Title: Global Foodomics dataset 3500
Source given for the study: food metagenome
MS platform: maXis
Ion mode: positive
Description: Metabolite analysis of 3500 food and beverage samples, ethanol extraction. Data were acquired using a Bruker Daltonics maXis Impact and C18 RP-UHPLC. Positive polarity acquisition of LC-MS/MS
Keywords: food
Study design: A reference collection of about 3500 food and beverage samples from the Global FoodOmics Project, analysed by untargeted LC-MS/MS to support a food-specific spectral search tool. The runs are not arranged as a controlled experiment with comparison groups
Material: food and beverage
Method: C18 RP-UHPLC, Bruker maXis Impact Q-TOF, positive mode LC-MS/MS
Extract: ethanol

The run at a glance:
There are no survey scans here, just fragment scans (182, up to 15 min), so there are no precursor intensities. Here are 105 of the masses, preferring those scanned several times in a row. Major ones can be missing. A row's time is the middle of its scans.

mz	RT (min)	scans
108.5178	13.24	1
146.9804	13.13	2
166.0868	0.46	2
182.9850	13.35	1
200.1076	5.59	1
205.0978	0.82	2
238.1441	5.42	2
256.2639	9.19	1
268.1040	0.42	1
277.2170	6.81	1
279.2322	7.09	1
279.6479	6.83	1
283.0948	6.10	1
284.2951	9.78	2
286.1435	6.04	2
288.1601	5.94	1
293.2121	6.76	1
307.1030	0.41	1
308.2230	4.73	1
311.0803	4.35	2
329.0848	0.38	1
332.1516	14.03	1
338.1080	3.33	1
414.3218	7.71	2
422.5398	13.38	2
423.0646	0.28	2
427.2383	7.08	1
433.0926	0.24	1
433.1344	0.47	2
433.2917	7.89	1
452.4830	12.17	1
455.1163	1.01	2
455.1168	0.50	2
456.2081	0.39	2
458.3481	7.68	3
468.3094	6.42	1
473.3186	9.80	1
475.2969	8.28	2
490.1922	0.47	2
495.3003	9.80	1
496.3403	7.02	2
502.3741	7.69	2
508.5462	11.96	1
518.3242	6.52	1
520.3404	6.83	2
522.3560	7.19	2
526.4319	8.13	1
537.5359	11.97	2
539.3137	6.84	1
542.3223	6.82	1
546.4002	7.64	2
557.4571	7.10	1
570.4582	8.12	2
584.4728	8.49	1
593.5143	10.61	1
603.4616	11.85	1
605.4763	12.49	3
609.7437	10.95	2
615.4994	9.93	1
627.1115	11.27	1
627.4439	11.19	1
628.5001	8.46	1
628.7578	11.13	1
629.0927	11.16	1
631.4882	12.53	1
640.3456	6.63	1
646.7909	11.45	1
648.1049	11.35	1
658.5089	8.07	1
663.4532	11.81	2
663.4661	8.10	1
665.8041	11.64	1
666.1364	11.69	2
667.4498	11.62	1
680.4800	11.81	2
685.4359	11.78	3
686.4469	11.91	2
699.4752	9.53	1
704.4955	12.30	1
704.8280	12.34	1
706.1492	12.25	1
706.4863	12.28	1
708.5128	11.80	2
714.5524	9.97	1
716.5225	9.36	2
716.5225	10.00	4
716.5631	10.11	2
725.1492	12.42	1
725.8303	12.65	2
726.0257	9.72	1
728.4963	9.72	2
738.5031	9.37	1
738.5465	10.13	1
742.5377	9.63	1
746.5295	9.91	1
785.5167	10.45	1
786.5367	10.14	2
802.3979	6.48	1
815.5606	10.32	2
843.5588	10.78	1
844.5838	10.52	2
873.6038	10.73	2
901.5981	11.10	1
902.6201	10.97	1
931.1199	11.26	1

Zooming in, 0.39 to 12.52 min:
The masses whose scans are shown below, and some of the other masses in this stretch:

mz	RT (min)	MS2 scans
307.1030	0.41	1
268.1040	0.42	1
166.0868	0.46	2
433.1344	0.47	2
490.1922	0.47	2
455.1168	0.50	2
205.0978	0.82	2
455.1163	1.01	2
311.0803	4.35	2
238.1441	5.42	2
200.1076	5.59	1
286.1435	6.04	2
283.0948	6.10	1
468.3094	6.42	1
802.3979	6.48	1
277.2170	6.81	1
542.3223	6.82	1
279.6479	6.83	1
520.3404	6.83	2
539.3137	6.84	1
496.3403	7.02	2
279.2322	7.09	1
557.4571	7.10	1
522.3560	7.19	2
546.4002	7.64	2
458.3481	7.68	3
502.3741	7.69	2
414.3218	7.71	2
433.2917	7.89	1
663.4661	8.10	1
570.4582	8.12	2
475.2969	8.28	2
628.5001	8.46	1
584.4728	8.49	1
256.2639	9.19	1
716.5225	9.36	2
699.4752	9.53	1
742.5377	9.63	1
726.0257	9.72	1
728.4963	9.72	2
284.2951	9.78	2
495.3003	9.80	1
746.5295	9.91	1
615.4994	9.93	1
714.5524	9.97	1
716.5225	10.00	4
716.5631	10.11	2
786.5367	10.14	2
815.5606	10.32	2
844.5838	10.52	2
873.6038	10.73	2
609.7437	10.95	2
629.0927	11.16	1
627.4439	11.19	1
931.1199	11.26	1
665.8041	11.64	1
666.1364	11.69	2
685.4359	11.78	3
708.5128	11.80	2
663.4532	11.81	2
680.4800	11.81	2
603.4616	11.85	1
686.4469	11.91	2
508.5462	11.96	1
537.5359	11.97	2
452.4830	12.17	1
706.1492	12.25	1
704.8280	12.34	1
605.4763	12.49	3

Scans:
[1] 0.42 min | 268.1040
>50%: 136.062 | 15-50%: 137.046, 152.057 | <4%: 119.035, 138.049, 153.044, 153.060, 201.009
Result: Likely Adenosine, Nc1ncnc2c1ncn2C1OC(CO)C(O)C1O (C10H13N5O4, [M+H]+). Class: Purine nucleosides.
Candidates for C10H13N5O4 [M+H]+, with the chance of each: Adenosine, Nc1ncnc2c1ncn2C1OC(CO)C(O)C1O 78%; something else 22%
Peak formulas, by exact mass: m/z 152.057 C5H6N5O+; m/z 137.046 C5H5N4O+; m/z 136.062 C5H6N5+ protonated adenine

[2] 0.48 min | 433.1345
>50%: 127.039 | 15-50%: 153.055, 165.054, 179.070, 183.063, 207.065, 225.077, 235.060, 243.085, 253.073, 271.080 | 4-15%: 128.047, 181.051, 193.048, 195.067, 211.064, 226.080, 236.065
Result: Best ion formula, uncertain: C18H25O12+.
Peak formulas, by exact mass: m/z 235.060 C12H11O5+; m/z 225.077 C11H13O5+; m/z 207.065 C11H11O4+; m/z 195.067 C10H11O4+; m/z 181.051 C9H9O4+; m/z 179.070 C10H11O3+; m/z 153.055 C8H9O3+; m/z 127.039 C6H7O3+

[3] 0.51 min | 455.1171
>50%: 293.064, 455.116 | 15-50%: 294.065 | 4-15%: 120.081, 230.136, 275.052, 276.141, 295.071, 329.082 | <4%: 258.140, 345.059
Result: Ion C18H24NaO12+, likely [M+Na]+ of C18H24O12; structure open. A better scan would help confirm this.
Peak formulas, by exact mass: m/z 455.116 precursor; m/z 293.064 C12H14NaO7+; m/z 275.052 C12H12NaO6+

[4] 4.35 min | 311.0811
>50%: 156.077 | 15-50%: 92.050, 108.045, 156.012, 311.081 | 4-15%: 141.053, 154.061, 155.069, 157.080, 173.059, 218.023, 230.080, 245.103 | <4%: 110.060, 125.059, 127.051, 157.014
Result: Likely Sulfadimethoxine, COc1cc(NS(=O)(=O)c2ccc(N)cc2)nc(OC)n1 (C12H14N4O4S, [M+H]+). Class: Benzene and substituted derivatives.
Candidates for C12H14N4O4S [M+H]+, with the chance of each: Sulfadimethoxine, COc1cc(NS(=O)(=O)c2ccc(N)cc2)nc(OC)n1 79%; sulphamoprine, COc1cc(OC)nc(NS(=O)(=O)c2ccc(N)cc2)n1 9%; Sulfadoxine, COc1ncnc(NS(=O)(=O)c2ccc(N)cc2)c1OC 5%; something else 7%
Peak formulas, by exact mass: m/z 311.081 precursor; m/z 245.103 C12H13N4O2+ (loss of H2O2S); m/z 218.023 C6H8N3O4S+ (piece *S(=O)(=O)Nc1cc(OC)nc(OC)n1); m/z 156.077 C6H10N3O2+ (piece *Nc1cc(OC)nc(OC)n1); m/z 156.012 C6H6NO2S+ (piece *S(=O)(=O)c1ccc(N)cc1); m/z 154.061 C6H8N3O2+ (piece *Nc1cc(OC)nc(OC)n1); m/z 108.045 C6H6NO+; m/z 92.050 C6H6N+ (piece *c1ccc(N)cc1)

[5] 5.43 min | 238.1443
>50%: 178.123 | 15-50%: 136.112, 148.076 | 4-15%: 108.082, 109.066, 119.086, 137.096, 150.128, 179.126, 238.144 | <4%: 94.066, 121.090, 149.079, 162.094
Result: Ion C13H20NO3+, likely [M+H]+ of C13H19NO3; structure open.
Peak formulas, by exact mass: m/z 238.144 precursor; m/z 178.123 C11H16NO+ (loss of C2H4O2); m/z 150.128 C10H16N+ (loss of C3H4O3); m/z 148.076 C9H10NO+ (loss of C4H10O2); m/z 137.096 C9H13O+; m/z 136.112 C9H14N+; m/z 119.086 C9H11+; m/z 108.082 C7H10N+

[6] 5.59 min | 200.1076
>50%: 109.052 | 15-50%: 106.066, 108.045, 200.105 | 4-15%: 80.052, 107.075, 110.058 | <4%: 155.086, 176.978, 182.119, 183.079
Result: Best ion formula, uncertain: C13H14NO+. A better scan would help confirm this.
Peak formulas, by exact mass: m/z 200.105 precursor; m/z 109.052 C6H7NO+•; m/z 108.045 C6H6NO+ (loss of C7H8)

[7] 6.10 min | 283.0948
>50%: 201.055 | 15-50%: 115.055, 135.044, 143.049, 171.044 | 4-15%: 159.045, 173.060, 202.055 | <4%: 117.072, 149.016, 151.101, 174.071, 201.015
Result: Small ions: 115.055 C9H7+. Formula candidates: C15H16NaO4+ 0.14. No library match.

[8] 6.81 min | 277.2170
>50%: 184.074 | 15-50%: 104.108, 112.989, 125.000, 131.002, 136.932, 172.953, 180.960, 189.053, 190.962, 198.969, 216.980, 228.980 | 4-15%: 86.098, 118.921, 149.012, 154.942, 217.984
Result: Small ions: 86.098 C5H12N+. No formula scored well. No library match.

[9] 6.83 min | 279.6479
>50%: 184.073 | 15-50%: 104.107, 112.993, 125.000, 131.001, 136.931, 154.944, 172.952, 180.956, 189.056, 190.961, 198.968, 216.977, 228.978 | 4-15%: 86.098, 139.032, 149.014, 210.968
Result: Likely inorganic or metal-containing ion. A better scan would help confirm this.

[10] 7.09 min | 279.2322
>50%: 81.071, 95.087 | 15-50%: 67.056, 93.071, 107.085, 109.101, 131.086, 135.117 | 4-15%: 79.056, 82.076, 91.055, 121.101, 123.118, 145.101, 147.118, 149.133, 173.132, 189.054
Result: Probably FA 18:3, C18H30O2, as [M+H]+.
Peak formulas, by exact mass: m/z 149.133 C11H17+; m/z 147.118 C11H15+; m/z 145.101 C11H13+; m/z 135.117 C10H15+; m/z 131.086 C10H11+; m/z 123.118 C9H15+; m/z 121.101 C9H13+; m/z 109.101 C8H13+; m/z 107.085 C8H11+; m/z 95.087 C7H11+; m/z 93.071 C7H9+; m/z 91.055 C7H7+

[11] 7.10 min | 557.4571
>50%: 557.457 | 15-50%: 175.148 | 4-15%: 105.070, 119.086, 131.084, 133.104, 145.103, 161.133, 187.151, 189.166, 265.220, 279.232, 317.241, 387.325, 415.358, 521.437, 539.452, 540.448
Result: Appears at about the same time as scan 10, and the two masses fit one molecule, C18H30O2, as [M+H]+ there and [2M+H]+ here. So this ion is probably C36H61O4+.

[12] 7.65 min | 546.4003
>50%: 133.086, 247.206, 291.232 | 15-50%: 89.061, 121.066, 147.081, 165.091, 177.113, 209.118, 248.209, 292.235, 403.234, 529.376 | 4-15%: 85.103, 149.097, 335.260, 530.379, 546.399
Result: Tentatively CCCCCCCCCc1ccc(OCCOCCOCCOCCOCCOCCOCCO)cc1 or a related isomer (C29H52O8, [M+NH4]+). Class: Benzene and substituted derivatives.
Candidates for C29H52O8 [M+NH4]+, with the chance of each: CCCCCCCCCc1ccc(OCCOCCOCCOCCOCCOCCOCCO)cc1 22%; CCCCCCC(C)(C)c1ccc(OCCOCCOCCOCCOCCOCCOCCO)cc1 18%; something else 60%
Peak formulas, by exact mass: m/z 546.399 precursor; m/z 529.376 C29H53O8+ (loss of NH3); m/z 403.234 C20H35O8+; m/z 291.232 C19H31O2+; m/z 247.206 C17H27O+; m/z 209.118 C12H17O3+; m/z 165.091 C10H13O2+; m/z 149.097 C10H13O+; m/z 147.081 C10H11O+; m/z 121.066 C8H9O+

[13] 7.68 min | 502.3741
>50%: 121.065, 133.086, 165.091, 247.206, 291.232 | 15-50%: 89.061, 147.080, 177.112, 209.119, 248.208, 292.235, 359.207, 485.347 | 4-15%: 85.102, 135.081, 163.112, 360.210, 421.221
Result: Tentatively CCCCCCCCCc1ccc(OCCOCCOCCOCCOCCOCCO)cc1 or a related isomer (C27H48O7, [M+NH4]+). Class: Benzene and substituted derivatives.
Candidates for C27H48O7 [M+NH4]+, with the chance of each: CCCCCCCCCc1ccc(OCCOCCOCCOCCOCCOCCO)cc1 37%; CCCCCCC(C)(C)c1ccc(OCCOCCOCCOCCOCCOCCO)cc1 29%; CCC(C)CCC(CC)c1ccc(OCCOCCOCCOCCOCCOCCO)cc1 4%; something else 30%
Peak formulas, by exact mass: m/z 485.347 C27H49O7+ (loss of NH3); m/z 359.207 C18H31O7+; m/z 247.206 C17H27O+; m/z 209.119 C12H17O3+; m/z 165.091 C10H13O2+; m/z 163.112 C11H15O+; m/z 147.080 C10H11O+; m/z 135.081 C9H11O+; m/z 121.065 C8H9O+; m/z 85.102 C6H13+

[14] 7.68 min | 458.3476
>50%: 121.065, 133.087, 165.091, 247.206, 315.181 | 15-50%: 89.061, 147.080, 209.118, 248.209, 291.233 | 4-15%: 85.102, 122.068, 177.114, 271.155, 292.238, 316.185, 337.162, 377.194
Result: Tentatively CCCCCCC(C)(C)c1ccc(OCCOCCOCCOCCOCCO)cc1 or a related isomer (C25H44O6, [M+NH4]+). Class: Benzene and substituted derivatives.
Candidates for C25H44O6 [M+NH4]+, with the chance of each: CCCCCCC(C)(C)c1ccc(OCCOCCOCCOCCOCCO)cc1 43%; CCCCCCCCCc1ccc(OCCOCCOCCOCCOCCO)cc1 11%; CCCCCC(C)(CC)c1ccc(OCCOCCOCCOCCOCCO)cc1 4%; CCC(C)CCC(CC)c1ccc(OCCOCCOCCOCCOCCO)cc1 4%; something else 38%
Peak formulas, by exact mass: m/z 315.181 C16H27O6+; m/z 271.155 C14H23O5+; m/z 247.206 C17H27O+; m/z 209.118 C12H17O3+; m/z 165.091 C10H13O2+; m/z 147.080 C10H11O+; m/z 121.065 C8H9O+; m/z 85.102 C6H13+

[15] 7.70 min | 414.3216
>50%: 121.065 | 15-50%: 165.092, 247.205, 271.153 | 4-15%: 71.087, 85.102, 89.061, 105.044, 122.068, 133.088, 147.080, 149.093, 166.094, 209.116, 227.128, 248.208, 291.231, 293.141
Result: Best ion formula, uncertain: C23H44NO5+. A better scan would help confirm this.
Peak formulas, by exact mass: m/z 227.128 C12H19O4+; m/z 165.092 C10H13O2+; m/z 121.065 C8H9O+; m/z 85.102 C6H13+

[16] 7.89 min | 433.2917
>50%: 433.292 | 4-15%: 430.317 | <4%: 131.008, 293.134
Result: Best ion formula, uncertain: C24H42NaO5+. Another ion of the same compound would help confirm this.

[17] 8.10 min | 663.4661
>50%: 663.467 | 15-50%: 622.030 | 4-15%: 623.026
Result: Best ion formula, uncertain: C33H68NaO11+. Another ion of the same compound would help confirm this.

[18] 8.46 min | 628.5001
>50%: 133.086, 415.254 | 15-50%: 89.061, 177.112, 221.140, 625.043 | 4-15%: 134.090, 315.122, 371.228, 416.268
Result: Ion C32H70NO10+, likely [M+NH4]+ of C32H66O10; structure open. Class: Organooxygen compounds.
Candidates for C32H66O10 [M+NH4]+, with the chance of each: CCCCCCCCCCCCCCOCCOCCOCCOCCOCCOCCOCCOCCOCCO 28%; CCCCCCCCCCCCC(C)OCCOCCOCCOCCOCCOCCOCCOCCOCCO (in silico) 4%; something else 68%
Peak formulas, by exact mass: m/z 415.254 C18H39O10+; m/z 371.228 C16H35O9+; m/z 221.140 C10H21O5+; m/z 177.112 C8H17O4+; m/z 133.086 C6H13O3+; m/z 89.061 C4H9O2+

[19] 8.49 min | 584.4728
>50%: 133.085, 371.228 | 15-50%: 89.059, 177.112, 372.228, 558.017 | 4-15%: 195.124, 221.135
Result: Ion formula C30H66NO9+; adduct and structure open. A better scan would help confirm this.

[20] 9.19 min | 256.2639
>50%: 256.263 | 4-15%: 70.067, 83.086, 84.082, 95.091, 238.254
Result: Ion C16H34NO+, likely [M+H]+ of C16H33NO; structure open.
Peak formulas, by exact mass: m/z 256.263 precursor; m/z 238.254 C16H32N+ (loss of H2O); m/z 84.082 C5H10N+; m/z 83.086 C6H11+

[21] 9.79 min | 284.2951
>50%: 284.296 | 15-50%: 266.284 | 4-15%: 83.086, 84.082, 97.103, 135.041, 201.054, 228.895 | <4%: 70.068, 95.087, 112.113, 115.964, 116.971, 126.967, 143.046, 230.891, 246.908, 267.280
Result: Ion C18H38NO+, likely [M+H]+ of C18H37NO; structure open.
Peak formulas, by exact mass: m/z 284.296 precursor; m/z 266.284 C18H36N+ (loss of H2O); m/z 112.113 C7H14N+; m/z 84.082 C5H10N+; m/z 83.086 C6H11+

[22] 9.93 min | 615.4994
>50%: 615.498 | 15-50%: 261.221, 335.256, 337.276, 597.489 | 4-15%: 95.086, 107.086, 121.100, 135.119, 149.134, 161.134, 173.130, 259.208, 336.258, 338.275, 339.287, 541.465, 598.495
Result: Best ion formula, uncertain: C39H67O5+. A better scan would help confirm this.
Peak formulas, by exact mass: m/z 615.498 precursor; m/z 597.489 C39H65O4+ (loss of H2O); m/z 541.465 C36H61O3+ (loss of C3H6O2); m/z 337.276 C21H37O3+; m/z 261.221 C18H29O+; m/z 161.134 C12H17+; m/z 149.134 C11H17+; m/z 107.086 C8H11+; m/z 95.086 C7H11+

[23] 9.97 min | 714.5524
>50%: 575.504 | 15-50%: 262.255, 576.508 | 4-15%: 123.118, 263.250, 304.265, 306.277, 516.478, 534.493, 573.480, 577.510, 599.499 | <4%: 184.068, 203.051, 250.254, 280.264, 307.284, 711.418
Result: Ion C40H76NO9+, likely [M+H]+ of C40H75NO9; structure open. Class: Sphingolipids.
Peak formulas, by exact mass: m/z 575.504 C37H67O4+; m/z 534.493 C34H64NO3+; m/z 516.478 C34H62NO2+; m/z 304.265 C20H34NO+; m/z 262.255 C18H32N+

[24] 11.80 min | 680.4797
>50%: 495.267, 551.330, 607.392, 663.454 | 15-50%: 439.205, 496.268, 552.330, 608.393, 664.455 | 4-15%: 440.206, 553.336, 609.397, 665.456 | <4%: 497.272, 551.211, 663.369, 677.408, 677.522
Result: Best ion formula, uncertain: C42H67NO4P+. Class: Organic phosphoric acids and derivatives.
Peak formulas, by exact mass: m/z 663.454 C42H64O4P+ (loss of NH3); m/z 607.392 C38H56O4P+ (loss of C4H11N); m/z 551.330 C34H48O4P+; m/z 495.267 C30H40O4P+; m/z 439.205 C26H32O4P+

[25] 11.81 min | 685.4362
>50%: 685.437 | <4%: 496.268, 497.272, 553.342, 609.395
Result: Best ion formula, uncertain: C42H63NaO4P+. Another ion of the same compound would help confirm this.

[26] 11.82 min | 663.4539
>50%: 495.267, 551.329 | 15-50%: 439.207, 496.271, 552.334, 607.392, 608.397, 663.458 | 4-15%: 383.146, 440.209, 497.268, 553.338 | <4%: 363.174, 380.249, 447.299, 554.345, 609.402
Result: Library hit: Tris(2,4-di-tert-butylphenyl)phosphate; C42H63O4P; [M+H]+; CC(C)(C)c1ccc(OP(=O)(Oc2ccc(C(C)(C)C)cc2C(C)(C)C)Oc2ccc(C(C)(C)C)cc2C(C)(C)C)c(C(C)(C)C)c1. No standard was run, so an isomer is possible. (Organic acids and derivatives / Organic phosphoric acids and derivatives).
Peak formulas, by exact mass: m/z 663.458 precursor; m/z 607.392 C38H56O4P+ (loss of C4H8); m/z 551.329 C34H48O4P+; m/z 495.267 C30H40O4P+; m/z 439.207 C26H32O4P+

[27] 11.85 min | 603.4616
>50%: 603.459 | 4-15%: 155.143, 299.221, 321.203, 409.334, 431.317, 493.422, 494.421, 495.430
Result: Best ion formula, uncertain: C35H64NaO6+.
Peak formulas, by exact mass: m/z 603.459 precursor; m/z 493.422 C29H58NaO4+; m/z 409.334 C25H45O4+; m/z 155.143 C10H19O+

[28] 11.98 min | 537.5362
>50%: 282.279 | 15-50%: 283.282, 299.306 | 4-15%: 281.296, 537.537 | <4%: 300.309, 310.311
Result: Tentatively N-[2-(hexadecanoylamino)ethyl]hexadecanamide, CCCCCCCCCCCCCCCC(=O)NCCNC(=O)CCCCCCCCCCCCCCC or a related isomer (C34H68N2O2, [M+H]+). Class: Fatty Acyls.
Peak formulas, by exact mass: m/z 537.537 precursor; m/z 299.306 C18H39N2O+; m/z 282.279 C18H36NO+; m/z 281.296 C18H37N2+

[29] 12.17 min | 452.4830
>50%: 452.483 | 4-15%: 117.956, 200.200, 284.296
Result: Ion C30H62NO+, likely [M+H]+ of C30H61NO; structure open.

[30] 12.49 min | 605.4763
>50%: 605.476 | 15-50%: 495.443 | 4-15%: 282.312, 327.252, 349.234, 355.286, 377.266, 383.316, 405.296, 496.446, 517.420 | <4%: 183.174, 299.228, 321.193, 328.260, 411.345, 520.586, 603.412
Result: Best ion formula, uncertain: C35H66NaO6+.
Peak formulas, by exact mass: m/z 605.476 precursor; m/z 495.443 C31H59O4+; m/z 411.345 C23H48NaO4+; m/z 377.266 C21H38NaO4+; m/z 355.286 C21H39O4+; m/z 327.252 C17H36NaO4+; m/z 183.174 C12H23O+

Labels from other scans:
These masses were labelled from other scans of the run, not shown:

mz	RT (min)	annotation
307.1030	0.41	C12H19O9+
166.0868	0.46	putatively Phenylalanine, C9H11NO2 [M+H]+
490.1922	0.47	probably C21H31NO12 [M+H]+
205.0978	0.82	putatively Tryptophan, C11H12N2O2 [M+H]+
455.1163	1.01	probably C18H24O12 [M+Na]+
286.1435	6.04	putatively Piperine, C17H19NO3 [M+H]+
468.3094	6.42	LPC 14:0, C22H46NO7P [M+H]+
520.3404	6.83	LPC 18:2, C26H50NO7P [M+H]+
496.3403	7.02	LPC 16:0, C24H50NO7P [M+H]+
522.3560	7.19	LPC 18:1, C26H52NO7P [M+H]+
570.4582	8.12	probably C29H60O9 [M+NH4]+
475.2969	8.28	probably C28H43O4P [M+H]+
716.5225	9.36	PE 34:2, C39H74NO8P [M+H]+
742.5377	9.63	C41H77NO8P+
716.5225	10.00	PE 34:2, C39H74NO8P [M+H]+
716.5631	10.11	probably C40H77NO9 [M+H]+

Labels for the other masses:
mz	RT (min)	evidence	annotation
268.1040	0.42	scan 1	likely Adenosine, C10H13N5O4 [M+H]+
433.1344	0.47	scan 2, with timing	probably [M+H]+ of the molecule that gives 455.1168 (C18H24O12)
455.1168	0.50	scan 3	probably C18H24O12 [M+Na]+
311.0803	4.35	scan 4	likely Sulfadimethoxine, C12H14N4O4S [M+H]+, often an added standard
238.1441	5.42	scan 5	probably C13H19NO3 [M+H]+
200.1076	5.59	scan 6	tentatively C13H14NO+
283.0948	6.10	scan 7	unknown
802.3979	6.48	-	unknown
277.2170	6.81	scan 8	unknown
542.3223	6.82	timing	probably [M+Na]+ of the molecule that gives 520.3404 (LPC 18:2)
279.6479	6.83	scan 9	probably an inorganic or metal-containing ion
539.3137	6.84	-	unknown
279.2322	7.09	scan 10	likely FA 18:3, C18H30O2 [M+H]+
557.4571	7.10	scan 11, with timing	probably [2M+H]+ of the molecule that gives 279.2322 (likely FA 18:3)
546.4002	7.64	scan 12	tentatively CCCCCCCCCc1ccc(OCCOCCOCCOCCOCCOCCOCCO)cc1 or an isomer, C29H52O8 [M+NH4]+, usually a lab contaminant
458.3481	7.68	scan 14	tentatively CCCCCCC(C)(C)c1ccc(OCCOCCOCCOCCOCCO)cc1 or an isomer, C25H44O6 [M+NH4]+, usually a lab contaminant
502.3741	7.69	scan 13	tentatively CCCCCCCCCc1ccc(OCCOCCOCCOCCOCCOCCO)cc1 or an isomer, C27H48O7 [M+NH4]+, usually a lab contaminant
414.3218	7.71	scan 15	tentatively C23H44NO5+
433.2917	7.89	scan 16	tentatively C24H42NaO5+
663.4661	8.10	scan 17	tentatively C33H68NaO11+
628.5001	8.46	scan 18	probably C32H66O10 [M+NH4]+
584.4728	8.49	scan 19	probably C30H66NO9+
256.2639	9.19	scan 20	probably C16H33NO [M+H]+
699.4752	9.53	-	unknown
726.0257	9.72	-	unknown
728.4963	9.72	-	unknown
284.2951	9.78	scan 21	probably C18H37NO [M+H]+
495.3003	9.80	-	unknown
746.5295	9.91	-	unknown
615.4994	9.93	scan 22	tentatively C39H67O5+
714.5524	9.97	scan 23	probably C40H75NO9 [M+H]+
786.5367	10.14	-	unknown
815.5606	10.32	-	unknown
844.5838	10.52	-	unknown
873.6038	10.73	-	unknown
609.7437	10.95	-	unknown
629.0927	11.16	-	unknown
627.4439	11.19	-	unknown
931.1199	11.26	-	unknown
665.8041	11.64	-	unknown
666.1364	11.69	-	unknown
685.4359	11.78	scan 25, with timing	probably [M+Na]+ of the molecule that gives 663.4532 (putatively Tris(2,4-di-tert-butylphenyl)phosphate), usually a lab contaminant
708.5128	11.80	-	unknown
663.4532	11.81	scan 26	putatively Tris(2,4-di-tert-butylphenyl)phosphate, C42H63O4P [M+H]+, usually a lab contaminant
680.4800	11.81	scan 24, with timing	probably [M+NH4]+ of the molecule that gives 663.4532 (putatively Tris(2,4-di-tert-butylphenyl)phosphate), usually a lab contaminant
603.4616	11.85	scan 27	tentatively C35H64NaO6+
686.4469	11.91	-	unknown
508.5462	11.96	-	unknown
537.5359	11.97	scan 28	tentatively N-[2-(hexadecanoylamino)ethyl]hexadecanamide or an isomer, C34H68N2O2 [M+H]+, usually a lab contaminant
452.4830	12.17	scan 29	probably C30H61NO [M+H]+
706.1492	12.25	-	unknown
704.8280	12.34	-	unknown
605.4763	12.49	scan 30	tentatively C35H66NaO6+

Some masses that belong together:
- At 0.50 min, 2 masses probably come from one molecule, C18H24O12: 455.1168 [M+Na]+ and 433.1344 [M+H]+.
- At 6.83 min, 2 masses probably come from one molecule, LPC 18:2 (C26H50NO7P): 520.3404 [M+H]+ and 542.3223 [M+Na]+.
- At 7.09 min, 2 masses probably come from one molecule, likely FA 18:3 (C18H30O2): 279.2322 [M+H]+ and 557.4571 [2M+H]+.
- At 11.81 min, 3 masses probably come from one molecule, putatively Tris(2,4-di-tert-butylphenyl)phosphate (C42H63O4P), usually a lab contaminant: 663.4532 [M+H]+, 685.4359 [M+Na]+ and 680.4800 [M+NH4]+.